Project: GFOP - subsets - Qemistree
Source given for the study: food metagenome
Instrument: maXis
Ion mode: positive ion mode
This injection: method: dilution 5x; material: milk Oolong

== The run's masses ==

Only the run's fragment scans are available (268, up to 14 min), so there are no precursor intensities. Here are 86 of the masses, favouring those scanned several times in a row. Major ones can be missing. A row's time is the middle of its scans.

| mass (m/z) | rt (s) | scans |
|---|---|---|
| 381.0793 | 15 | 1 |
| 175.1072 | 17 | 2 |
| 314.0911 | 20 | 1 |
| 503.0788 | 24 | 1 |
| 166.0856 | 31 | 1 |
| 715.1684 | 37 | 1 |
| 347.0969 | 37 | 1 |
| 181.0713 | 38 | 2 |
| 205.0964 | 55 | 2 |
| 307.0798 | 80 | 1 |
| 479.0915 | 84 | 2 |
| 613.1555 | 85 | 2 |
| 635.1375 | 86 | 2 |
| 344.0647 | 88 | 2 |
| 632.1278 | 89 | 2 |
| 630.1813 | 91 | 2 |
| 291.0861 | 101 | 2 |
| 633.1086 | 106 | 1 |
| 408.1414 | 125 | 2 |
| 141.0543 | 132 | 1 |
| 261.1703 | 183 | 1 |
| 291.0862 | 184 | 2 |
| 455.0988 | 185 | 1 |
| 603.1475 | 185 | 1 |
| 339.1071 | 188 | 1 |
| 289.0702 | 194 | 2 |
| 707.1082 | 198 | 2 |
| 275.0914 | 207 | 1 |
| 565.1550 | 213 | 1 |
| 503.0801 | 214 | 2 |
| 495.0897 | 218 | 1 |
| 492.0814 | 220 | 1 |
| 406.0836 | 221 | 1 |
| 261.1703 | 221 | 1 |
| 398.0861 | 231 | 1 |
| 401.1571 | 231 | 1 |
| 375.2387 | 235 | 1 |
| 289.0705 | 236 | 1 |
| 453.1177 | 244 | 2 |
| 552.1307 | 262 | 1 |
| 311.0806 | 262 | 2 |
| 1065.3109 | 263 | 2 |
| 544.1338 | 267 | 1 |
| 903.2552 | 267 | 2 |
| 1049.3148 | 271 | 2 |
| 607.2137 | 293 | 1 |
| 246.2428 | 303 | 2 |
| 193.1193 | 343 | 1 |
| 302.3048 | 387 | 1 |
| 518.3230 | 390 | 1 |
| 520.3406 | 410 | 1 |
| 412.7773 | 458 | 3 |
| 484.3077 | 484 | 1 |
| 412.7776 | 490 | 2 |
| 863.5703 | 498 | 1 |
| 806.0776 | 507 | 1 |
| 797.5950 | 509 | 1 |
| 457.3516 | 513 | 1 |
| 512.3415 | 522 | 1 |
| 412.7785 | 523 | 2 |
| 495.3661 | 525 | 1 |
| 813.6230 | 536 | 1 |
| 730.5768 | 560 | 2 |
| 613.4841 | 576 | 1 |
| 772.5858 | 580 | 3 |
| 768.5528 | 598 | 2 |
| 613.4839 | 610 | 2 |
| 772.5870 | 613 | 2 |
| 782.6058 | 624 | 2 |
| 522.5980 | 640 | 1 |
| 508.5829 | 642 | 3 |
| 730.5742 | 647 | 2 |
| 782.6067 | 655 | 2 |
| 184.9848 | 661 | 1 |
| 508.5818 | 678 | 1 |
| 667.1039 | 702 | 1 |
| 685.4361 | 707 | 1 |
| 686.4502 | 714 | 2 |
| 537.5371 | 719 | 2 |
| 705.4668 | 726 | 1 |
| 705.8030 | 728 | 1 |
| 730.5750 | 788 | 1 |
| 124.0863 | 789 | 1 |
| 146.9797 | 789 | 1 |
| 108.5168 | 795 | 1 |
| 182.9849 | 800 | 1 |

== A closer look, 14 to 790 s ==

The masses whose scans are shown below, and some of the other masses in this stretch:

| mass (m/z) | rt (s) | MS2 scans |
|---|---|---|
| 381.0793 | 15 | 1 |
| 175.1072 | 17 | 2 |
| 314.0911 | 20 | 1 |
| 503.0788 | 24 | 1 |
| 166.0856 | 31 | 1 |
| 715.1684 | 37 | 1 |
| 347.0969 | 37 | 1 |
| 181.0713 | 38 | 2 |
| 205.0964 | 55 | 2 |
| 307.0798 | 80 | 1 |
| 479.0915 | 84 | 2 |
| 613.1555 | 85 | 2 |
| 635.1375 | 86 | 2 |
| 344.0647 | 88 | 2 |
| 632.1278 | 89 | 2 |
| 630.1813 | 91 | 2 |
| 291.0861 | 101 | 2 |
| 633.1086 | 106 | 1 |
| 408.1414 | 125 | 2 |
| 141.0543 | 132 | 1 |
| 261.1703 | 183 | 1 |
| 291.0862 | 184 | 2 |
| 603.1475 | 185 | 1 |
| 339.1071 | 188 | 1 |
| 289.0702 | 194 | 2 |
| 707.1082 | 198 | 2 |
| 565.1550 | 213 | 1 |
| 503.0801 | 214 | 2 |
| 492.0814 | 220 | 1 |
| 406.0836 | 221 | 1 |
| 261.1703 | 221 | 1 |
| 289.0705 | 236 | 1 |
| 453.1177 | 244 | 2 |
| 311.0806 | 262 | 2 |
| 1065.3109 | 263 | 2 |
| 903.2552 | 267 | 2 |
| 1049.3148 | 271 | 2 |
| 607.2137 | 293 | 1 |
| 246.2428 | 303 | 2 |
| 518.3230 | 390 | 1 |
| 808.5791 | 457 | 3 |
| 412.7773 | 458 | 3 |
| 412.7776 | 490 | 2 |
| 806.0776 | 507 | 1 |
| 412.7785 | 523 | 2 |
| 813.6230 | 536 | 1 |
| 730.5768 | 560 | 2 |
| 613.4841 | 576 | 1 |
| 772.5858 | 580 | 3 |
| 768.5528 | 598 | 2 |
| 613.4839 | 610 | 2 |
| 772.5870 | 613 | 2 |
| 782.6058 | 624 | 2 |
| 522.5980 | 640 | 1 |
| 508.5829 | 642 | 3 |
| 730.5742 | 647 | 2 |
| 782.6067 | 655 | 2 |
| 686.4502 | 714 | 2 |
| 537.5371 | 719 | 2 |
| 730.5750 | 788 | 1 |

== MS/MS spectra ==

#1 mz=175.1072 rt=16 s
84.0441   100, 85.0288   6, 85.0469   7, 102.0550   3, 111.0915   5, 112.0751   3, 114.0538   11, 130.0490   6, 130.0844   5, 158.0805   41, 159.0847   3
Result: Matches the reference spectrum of Theanine. Formula C7H14N2O3, ion [M+H]+, structure CCN=C(O)CCC(N)C(=O)O.
Peaks: 158.0805: C7H12NO3+; 130.0844: C6H12NO2+; 130.0490: C5H8NO3+; 112.0751: C6H10NO+; 111.0915: C6H11N2+; 102.0550: C4H8NO2+ (*CCC(N)C(=O)O); 85.0288: C4H5O2+; 84.0441: C4H6NO+

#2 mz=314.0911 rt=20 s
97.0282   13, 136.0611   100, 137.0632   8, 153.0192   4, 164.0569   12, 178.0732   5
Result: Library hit: 5'-Deoxy-5'-(methylsulfinyl)adenosine; C11H15N5O4S; [M+H]+; CS(=O)CC1OC(n2cnc3c(N)ncnc32)C(O)C1O. Compound class: Nucleosides, nucleotides, and analogues > 5'-deoxyribonucleosides.
Peaks: 164.0569: C6H6N5O+; 97.0282: C5H5O2+

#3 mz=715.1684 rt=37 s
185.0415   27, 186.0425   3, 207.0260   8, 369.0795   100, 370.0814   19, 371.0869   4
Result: Ion C28H36NaO20+, likely [2M+Na]+ of C14H18O10; structure open. This ion alone may not settle the call. (p = 0.90).
Peaks: 207.0260: C8H8NaO5+; 185.0415: C6H10NaO5+

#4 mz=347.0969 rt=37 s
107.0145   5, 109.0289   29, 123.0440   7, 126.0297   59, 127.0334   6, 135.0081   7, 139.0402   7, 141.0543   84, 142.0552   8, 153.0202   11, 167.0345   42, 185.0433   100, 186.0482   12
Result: Appears at about the same time as scan 3, and together they fit one molecule, C14H18O10, as [2M+Na]+ there and [M+H]+ here. The ion is then C14H19O10+.
Peaks: 185.0433: C8H9O5+; 167.0345: C8H7O4+; 141.0543: C7H9O3+; 123.0440: C7H7O2+; 109.0289: C6H5O2+

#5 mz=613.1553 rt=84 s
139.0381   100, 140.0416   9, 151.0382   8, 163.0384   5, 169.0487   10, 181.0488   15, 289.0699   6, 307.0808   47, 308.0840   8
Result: Ion formula C30H29O14+; adduct and structure open. (p = 1.00). Likely class: Flavonoids.
Peaks: 307.0808: C15H15O7+; 289.0699: C15H13O6+; 181.0488: C9H9O4+; 169.0487: C8H9O4+; 163.0384: C9H7O3+; 151.0382: C8H7O3+; 139.0381: C7H7O3+

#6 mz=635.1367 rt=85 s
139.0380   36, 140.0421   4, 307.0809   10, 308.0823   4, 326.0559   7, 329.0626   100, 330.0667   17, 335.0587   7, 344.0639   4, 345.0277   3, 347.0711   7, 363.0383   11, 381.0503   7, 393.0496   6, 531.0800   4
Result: Ion formula C30H28NaO14+; adduct and structure open. (p = 1.00). Likely class: Flavonoids.
Peaks: 307.0809: C15H15O7+; 139.0380: C7H7O3+

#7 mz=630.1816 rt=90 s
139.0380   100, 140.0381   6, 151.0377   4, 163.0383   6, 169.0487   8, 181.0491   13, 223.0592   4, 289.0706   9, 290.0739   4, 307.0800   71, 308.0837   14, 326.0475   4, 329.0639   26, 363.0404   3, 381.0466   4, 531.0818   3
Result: Ion formula C30H32NO14+; adduct and structure open. (p = 0.94). Likely class: Flavonoids.
Peaks: 329.0639: C17H13O7+; 326.0475: C13H12NO9+; 307.0800: C15H15O7+; 289.0706: C15H13O6+; 181.0491: C9H9O4+; 169.0487: C8H9O4+; 163.0383: C9H7O3+; 151.0377: C8H7O3+; 139.0380: C7H7O3+

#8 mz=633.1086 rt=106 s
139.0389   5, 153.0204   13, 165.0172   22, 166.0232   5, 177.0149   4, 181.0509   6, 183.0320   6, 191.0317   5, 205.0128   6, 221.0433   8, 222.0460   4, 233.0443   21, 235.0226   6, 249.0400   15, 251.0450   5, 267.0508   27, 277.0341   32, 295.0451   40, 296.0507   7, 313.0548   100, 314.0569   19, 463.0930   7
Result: Ion C28H25O17+, likely [M+H]+ of C28H24O17; structure open. (p = 0.96).
Possible structures for C28H24O17 [M+H]+ (probability): O=C(OC1Cc2c(O)cc3c(c2OC1c1cc(O)c(O)c(O)c1)C1(O)C(=O)OC(C(O)CO)C1(O)O3)c1cc(O)c(O)c(O)c1: 0.37; O=C1OC(C(O)COc2c(O)cc(O)c3c2OC(c2cc(O)c(O)c(O)c2)C(OC(=O)c2cc(O)c(O)c(O)c2)C3)C(O)=C1O: 0.03; not listed: 0.60
Peaks: 313.0548: C13H13O9+; 295.0451: C13H11O8+; 277.0341: C13H9O7+; 267.0508: C12H11O7+; 249.0400: C12H9O6+; 235.0226: C11H7O6+; 233.0443: C12H9O5+; 221.0433: C11H9O5+; 191.0317: C10H7O4+; 165.0172: C8H5O4+; 139.0389: C7H7O3+

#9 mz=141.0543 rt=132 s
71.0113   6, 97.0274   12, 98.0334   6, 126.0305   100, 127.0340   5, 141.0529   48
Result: Ion C7H9O3+, likely [M+H]+ of C7H8O3; structure open. (p = 0.99).
Possible structures for C7H8O3 [M+H]+ (probability): Ethyl maltol, CCc1occc(=O)c1O: 0.47; 3-Methoxy-2-methyl-4H-pyran-4-one, COc1c(C)occc1=O: 0.14; 3-ethyl-5-hydroxypyran-4-one, CCc1cocc(O)c1=O: 0.10; not listed: 0.29
Peaks: 141.0529: C7H9O3+ precursor; 97.0274: C5H5O2+; 71.0113: C3H3O2+

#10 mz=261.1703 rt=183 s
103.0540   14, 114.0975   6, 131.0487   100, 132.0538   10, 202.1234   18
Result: Ion C14H21N4O+, likely [M+H]+ of C14H20N4O; structure open. (p = 0.96).
Possible structures for C14H20N4O [M+H]+ (probability): N-[4-(diaminomethylideneamino)butyl]-3-phenylprop-2-enamide, N=C(N)NCCCCNC(=O)C=Cc1ccccc1 (in silico): 0.23; not listed: 0.77
Peaks: 202.1234: C13H16NO+; 131.0487: C9H7O+; 103.0540: C8H7+

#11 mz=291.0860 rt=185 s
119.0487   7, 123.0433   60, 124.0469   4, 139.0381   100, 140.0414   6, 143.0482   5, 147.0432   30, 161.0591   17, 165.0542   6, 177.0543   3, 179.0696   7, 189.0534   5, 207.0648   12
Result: epicatechin, C15H14O6, [M+H]+, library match (level 2). SMILES Oc1cc(O)c2c(c1)OC(c1ccc(O)c(O)c1)C(O)C2 Could also be 3`,4,4`,5,7-Pentahydroxyflavan (Oc1cc(O)c2c(c1)OC(c1ccc(O)c(O)c1)CC2O).
Peaks: 207.0648: C11H11O4+; 189.0534: C11H9O3+; 179.0696: C10H11O3+; 177.0543: C10H9O3+; 165.0542: C9H9O3+; 161.0591: C10H9O2+; 147.0432: C9H7O2+; 143.0482: C10H7O+; 139.0381: C7H7O3+; 123.0433: C7H7O2+; 119.0487: C8H7O+

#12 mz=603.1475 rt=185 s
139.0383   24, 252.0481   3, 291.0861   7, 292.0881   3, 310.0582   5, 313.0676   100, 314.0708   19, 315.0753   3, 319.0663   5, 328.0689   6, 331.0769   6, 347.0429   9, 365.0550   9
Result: Appears at about the same time as scan 11, and the two masses fit one molecule, C15H14O6, as [M+H]+ there and [2M+Na]+ here. So this ion is probably C30H28NaO12+.
Peaks: 319.0663: C12H15O10+; 291.0861: C15H15O6+; 139.0383: C7H7O3+

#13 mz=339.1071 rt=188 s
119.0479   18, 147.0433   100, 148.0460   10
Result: 1,3,4-trihydroxy-5-[(E)-3-(4-hydroxyphenyl)prop-2-enoyl]oxycyclohexane-1-carboxylic acid, C16H18O8, [M+H]+, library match (level 2). SMILES O=C(C=Cc1ccc(O)cc1)OC1CC(O)(C(=O)O)CC(O)C1O The isomer 4-P-Coumaroylquinic acid (O=C(C=Cc1ccc(O)cc1)OC1C(O)CC(O)(C(=O)O)CC1O) fits about as well. Belongs to Organic oxygen compounds > Organooxygen compounds.
Peaks: 147.0433: C9H7O2+; 119.0479: C8H7O+

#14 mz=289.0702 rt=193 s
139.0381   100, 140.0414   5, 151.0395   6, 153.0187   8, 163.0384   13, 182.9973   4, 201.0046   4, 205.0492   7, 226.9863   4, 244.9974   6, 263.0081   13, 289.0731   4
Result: Ion formula C15H13O6+; adduct and structure open. (p = 1.00). Likely class: Flavonoids.
Peaks: 205.0492: C11H9O4+; 163.0384: C9H7O3+; 153.0187: C7H5O4+; 151.0395: C8H7O3+; 139.0381: C7H7O3+

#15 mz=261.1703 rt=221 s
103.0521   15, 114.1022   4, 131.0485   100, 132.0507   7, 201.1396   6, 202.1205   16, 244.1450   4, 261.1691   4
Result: Ion C14H21N4O+, likely [M+H]+ of C14H20N4O; structure open. (p = 0.98).
Possible structures for C14H20N4O [M+H]+ (probability): N-[4-(diaminomethylideneamino)butyl]-3-phenylprop-2-enamide, N=C(N)NCCCCNC(=O)C=Cc1ccccc1 (in silico): 0.23; not listed: 0.77
Peaks: 261.1691: C14H21N4O+ precursor; 244.1450: C14H18N3O+; 131.0485: C9H7O+; 114.1022: C5H12N3+

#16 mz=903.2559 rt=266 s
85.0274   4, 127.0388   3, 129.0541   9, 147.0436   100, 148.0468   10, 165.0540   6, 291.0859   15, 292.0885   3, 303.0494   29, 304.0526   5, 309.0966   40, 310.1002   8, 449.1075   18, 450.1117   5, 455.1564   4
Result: Ion formula C42H47O22+; adduct and structure open. (p = 0.99). Likely class: Flavonoids.
Peaks: 449.1075: C21H21O11+; 309.0966: C15H17O7+; 303.0494: C15H11O7+; 291.0859: C15H15O6+; 165.0540: C9H9O3+; 147.0436: C9H7O2+; 129.0541: C6H9O3+; 85.0274: C4H5O2+

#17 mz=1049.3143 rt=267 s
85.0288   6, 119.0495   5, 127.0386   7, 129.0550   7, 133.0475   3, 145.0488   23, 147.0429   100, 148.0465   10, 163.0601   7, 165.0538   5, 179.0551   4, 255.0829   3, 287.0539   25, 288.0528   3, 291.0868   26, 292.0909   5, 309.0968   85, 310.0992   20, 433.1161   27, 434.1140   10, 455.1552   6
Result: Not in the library, but it fragments like a known compound (CC1OC(OC2C(Oc3c(-c4ccc(O)cc4)oc4cc(OC5OC(CO)C(O)C(OC6OC(CO)C(O)C(O)C6O)C5OC(=O)C=Cc5ccc(O)cc5)cc(O)c4c3=O)OC(CO)C(O)C2O)C(O)C(O)C1O) offset by -15.9949 = -O. Likely C48H56O26, observed as [M+H]+. Probably one oxygen fewer (a deoxy form); the site is not known. The scaffold is a hypothesis.
Peaks: 433.1161: C14H25O15+; 309.0968: C15H17O7+; 291.0868: C15H15O6+; 287.0539: C15H11O6+; 165.0538: C9H9O3+; 147.0429: C9H7O2+; 145.0488: C6H9O4+; 129.0550: C6H9O3+; 127.0386: C6H7O3+; 119.0495: C8H7O+; 85.0288: C4H5O2+

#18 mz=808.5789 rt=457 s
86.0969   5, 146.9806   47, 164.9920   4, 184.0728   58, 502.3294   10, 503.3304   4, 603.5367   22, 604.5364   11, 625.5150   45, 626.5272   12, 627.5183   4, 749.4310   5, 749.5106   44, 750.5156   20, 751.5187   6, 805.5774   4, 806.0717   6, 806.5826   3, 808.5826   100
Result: Best formula C44H84NO8P as [M+Na]+; not identified further.
Peaks: 808.5826: C44H84NNaO8P+ precursor; 749.5106: C41H75NaO8P+; 164.9920: C2H7NaO5P+; 146.9806: C2H5NaO4P+; 86.0969: C5H12N+

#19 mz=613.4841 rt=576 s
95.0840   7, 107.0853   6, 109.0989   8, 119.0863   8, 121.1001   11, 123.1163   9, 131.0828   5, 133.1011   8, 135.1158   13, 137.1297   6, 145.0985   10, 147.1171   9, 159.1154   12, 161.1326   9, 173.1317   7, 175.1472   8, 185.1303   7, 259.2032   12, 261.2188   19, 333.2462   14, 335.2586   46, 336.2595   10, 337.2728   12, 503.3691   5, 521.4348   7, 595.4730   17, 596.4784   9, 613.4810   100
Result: Ion C39H65O5+, likely [M+H]+ of C39H64O5; structure open. (p = 0.96). Likely class: Glycerolipids.
Peaks: 613.4810: C39H65O5+ precursor; 595.4730: C39H63O4+; 521.4348: C36H57O2+; 503.3691: C31H51O5+; 337.2728: C21H37O3+; 335.2586: C21H35O3+; 261.2188: C18H29O+; 259.2032: C18H27O+; 185.1303: C14H17+; 175.1472: C13H19+; 173.1317: C13H17+; 161.1326: C12H17+; 159.1154: C12H15+; 147.1171: C11H15+; 135.1158: C10H15+; 133.1011: C10H13+; 123.1163: C9H15+; 121.1001: C9H13+; 119.0863: C9H11+; 107.0853: C8H11+; 95.0840: C7H11+

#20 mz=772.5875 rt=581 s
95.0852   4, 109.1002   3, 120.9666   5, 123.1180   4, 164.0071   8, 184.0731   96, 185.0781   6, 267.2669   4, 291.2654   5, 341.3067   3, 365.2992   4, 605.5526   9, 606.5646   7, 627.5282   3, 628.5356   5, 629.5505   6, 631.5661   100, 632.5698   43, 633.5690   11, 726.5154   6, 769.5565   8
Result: Ion formula C43H83NO8P+; adduct and structure open. (p = 0.98). Likely class: Glycerophospholipids.
Peaks: 631.5661: C41H75O4+; 629.5505: C41H73O4+; 628.5356: C37H75NO4P+; 291.2654: C20H35O+; 267.2669: C18H35O+; 184.0731: C5H15NO4P+; 120.9666: C2H2O4P+; 95.0852: C7H11+

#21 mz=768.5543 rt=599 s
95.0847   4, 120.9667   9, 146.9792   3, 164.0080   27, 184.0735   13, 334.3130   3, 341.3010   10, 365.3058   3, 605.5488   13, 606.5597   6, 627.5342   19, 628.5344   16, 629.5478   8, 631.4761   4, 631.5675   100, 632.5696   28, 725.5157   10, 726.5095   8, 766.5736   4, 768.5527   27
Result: Ion formula C41H80NNaO8P+; adduct and structure open. (p = 0.93). Likely class: Glycerophospholipids.
Peaks: 768.5527: C41H80NNaO8P+ precursor; 628.5344: C35H76NNaO4P+; 341.3010: C21H41O3+; 164.0080: C2H8NNaO4P+; 120.9667: C2H2O4P+; 95.0847: C7H11+

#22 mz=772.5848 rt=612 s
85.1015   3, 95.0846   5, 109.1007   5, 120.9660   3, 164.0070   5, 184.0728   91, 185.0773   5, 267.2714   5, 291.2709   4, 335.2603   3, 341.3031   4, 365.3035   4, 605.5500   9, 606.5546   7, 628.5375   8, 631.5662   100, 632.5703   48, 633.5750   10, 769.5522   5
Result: Ion formula C43H83NO8P+; adduct and structure open. (p = 0.98). Likely class: Glycerophospholipids.
Peaks: 631.5662: C41H75O4+; 628.5375: C37H75NO4P+; 605.5500: C39H73O4+; 184.0728: C5H15NO4P+; 109.1007: C8H13+; 95.0846: C7H11+

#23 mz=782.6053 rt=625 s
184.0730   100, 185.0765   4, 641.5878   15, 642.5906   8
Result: Ion formula C45H85NO7P+; adduct and structure open. (p = 0.96). Likely class: Glycerophospholipids.
Peaks: 642.5906: C39H81NO3P+; 641.5878: C43H77O3+; 184.0730: C5H15NO4P+

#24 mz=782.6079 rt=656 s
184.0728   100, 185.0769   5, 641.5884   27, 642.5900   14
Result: Ion formula C45H85NO7P+; adduct and structure open. (p = 0.96). Likely class: Glycerophospholipids.
Peaks: 642.5900: C39H81NO3P+; 641.5884: C43H77O3+; 184.0728: C5H15NO4P+

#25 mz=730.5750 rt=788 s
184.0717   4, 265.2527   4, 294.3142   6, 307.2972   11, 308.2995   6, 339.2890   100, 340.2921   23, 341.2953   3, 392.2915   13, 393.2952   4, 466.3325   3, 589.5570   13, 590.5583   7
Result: Ion C41H81NO7P+, likely [M+H]+ of C41H80NO7P; structure open. (p = 0.98).
Peaks: 590.5583: C35H77NO3P+; 589.5570: C39H73O3+; 339.2890: C21H39O3+; 307.2972: C21H39O+; 294.3142: C20H40N+

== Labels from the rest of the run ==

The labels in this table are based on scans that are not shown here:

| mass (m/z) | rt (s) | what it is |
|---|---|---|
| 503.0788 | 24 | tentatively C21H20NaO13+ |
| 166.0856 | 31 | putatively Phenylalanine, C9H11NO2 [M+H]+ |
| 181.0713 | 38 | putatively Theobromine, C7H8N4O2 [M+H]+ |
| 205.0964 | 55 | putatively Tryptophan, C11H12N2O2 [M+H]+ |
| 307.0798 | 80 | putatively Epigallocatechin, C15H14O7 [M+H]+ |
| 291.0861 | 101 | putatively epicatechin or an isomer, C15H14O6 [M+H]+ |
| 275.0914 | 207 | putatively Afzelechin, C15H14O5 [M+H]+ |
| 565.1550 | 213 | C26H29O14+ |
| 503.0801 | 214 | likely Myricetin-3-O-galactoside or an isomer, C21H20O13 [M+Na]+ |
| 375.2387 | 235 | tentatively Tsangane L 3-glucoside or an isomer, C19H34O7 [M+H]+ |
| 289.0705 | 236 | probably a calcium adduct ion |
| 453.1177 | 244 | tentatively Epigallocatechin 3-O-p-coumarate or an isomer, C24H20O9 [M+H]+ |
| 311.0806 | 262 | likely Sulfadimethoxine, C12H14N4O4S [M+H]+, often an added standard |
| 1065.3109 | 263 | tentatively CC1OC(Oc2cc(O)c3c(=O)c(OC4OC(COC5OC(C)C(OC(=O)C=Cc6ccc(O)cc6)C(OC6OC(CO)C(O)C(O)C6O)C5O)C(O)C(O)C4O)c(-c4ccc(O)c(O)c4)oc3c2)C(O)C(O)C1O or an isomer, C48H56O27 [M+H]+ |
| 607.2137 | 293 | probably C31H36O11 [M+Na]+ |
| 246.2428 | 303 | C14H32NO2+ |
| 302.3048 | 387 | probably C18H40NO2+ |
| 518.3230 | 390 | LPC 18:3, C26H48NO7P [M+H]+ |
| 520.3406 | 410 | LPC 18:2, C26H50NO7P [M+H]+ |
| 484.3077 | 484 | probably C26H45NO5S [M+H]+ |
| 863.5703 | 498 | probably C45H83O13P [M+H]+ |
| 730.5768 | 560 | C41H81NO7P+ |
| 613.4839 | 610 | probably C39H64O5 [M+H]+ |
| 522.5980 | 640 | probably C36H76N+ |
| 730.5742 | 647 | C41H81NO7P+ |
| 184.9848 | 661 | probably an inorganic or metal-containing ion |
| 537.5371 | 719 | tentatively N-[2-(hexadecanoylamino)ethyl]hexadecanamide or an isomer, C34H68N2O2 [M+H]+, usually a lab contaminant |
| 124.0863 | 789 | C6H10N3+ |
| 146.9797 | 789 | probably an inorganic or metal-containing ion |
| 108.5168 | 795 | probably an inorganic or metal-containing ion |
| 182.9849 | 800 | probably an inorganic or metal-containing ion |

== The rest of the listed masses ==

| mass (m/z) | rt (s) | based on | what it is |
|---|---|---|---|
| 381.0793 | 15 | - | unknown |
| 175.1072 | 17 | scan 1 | putatively Theanine, C7H14N2O3 [M+H]+ |
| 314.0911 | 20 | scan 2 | putatively 5'-Deoxy-5'-(methylsulfinyl)adenosine, C11H15N5O4S [M+H]+ |
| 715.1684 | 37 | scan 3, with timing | probably [2M+Na]+ of the molecule that gives 347.0969 (C14H18O10) |
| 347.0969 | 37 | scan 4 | probably C14H18O10 [M+H]+ |
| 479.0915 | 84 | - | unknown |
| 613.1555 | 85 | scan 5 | C30H29O14+ |
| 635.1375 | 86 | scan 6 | C30H28NaO14+ |
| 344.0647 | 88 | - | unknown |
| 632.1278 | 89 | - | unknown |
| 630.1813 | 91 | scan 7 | C30H32NO14+ |
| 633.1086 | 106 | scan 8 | probably C28H24O17 [M+H]+ |
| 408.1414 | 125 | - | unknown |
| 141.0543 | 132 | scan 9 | probably C7H8O3 [M+H]+ |
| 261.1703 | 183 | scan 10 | probably C14H20N4O [M+H]+ |
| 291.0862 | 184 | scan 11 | putatively epicatechin or an isomer, C15H14O6 [M+H]+ |
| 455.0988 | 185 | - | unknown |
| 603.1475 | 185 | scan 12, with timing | probably [2M+Na]+ of the molecule that gives 291.0862 (putatively epicatechin or an isomer) |
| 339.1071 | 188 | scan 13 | putatively 1,3,4-trihydroxy-5-[(E)-3-(4-hydroxyphenyl)prop-2-enoyl]oxycyclohexane-1-carboxylic acid or an isomer, C16H18O8 [M+H]+ |
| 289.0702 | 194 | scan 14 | C15H13O6+ |
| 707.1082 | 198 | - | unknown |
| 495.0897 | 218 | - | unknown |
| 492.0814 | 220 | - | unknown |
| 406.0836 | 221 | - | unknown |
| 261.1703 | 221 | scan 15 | probably C14H20N4O [M+H]+ |
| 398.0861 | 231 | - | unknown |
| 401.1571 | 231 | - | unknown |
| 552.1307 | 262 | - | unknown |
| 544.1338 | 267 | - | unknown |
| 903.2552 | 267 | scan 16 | C42H47O22+ |
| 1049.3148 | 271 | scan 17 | probably C48H56O26 [M+H]+ |
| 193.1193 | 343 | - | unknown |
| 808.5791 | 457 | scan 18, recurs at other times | probably C44H84NO8P [M+Na]+ (perhaps background, or a peak's tail) |
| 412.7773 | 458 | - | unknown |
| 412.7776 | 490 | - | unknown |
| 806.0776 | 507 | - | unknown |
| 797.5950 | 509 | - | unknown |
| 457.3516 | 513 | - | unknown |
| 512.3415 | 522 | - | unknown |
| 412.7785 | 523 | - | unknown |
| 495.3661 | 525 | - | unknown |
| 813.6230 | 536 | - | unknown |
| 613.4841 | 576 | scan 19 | probably C39H64O5 [M+H]+ |
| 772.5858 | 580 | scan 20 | C43H83NO8P+ |
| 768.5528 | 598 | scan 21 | C41H80NNaO8P+ |
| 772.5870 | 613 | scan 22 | C43H83NO8P+ |
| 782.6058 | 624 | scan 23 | C45H85NO7P+ |
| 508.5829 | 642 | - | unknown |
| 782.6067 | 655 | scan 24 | C45H85NO7P+ |
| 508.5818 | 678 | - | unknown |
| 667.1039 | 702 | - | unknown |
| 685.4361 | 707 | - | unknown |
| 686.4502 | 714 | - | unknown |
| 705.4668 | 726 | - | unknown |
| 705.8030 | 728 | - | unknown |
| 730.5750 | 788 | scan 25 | probably C41H80NO7P [M+H]+ |

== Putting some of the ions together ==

- At 37 s, 2 masses probably come from one molecule, C14H18O10: 347.0969 [M+H]+ and 715.1684 [2M+Na]+.
- At 184 s, 2 masses probably come from one molecule, putatively epicatechin or an isomer (C15H14O6): 291.0862 [M+H]+ and 603.1475 [2M+Na]+.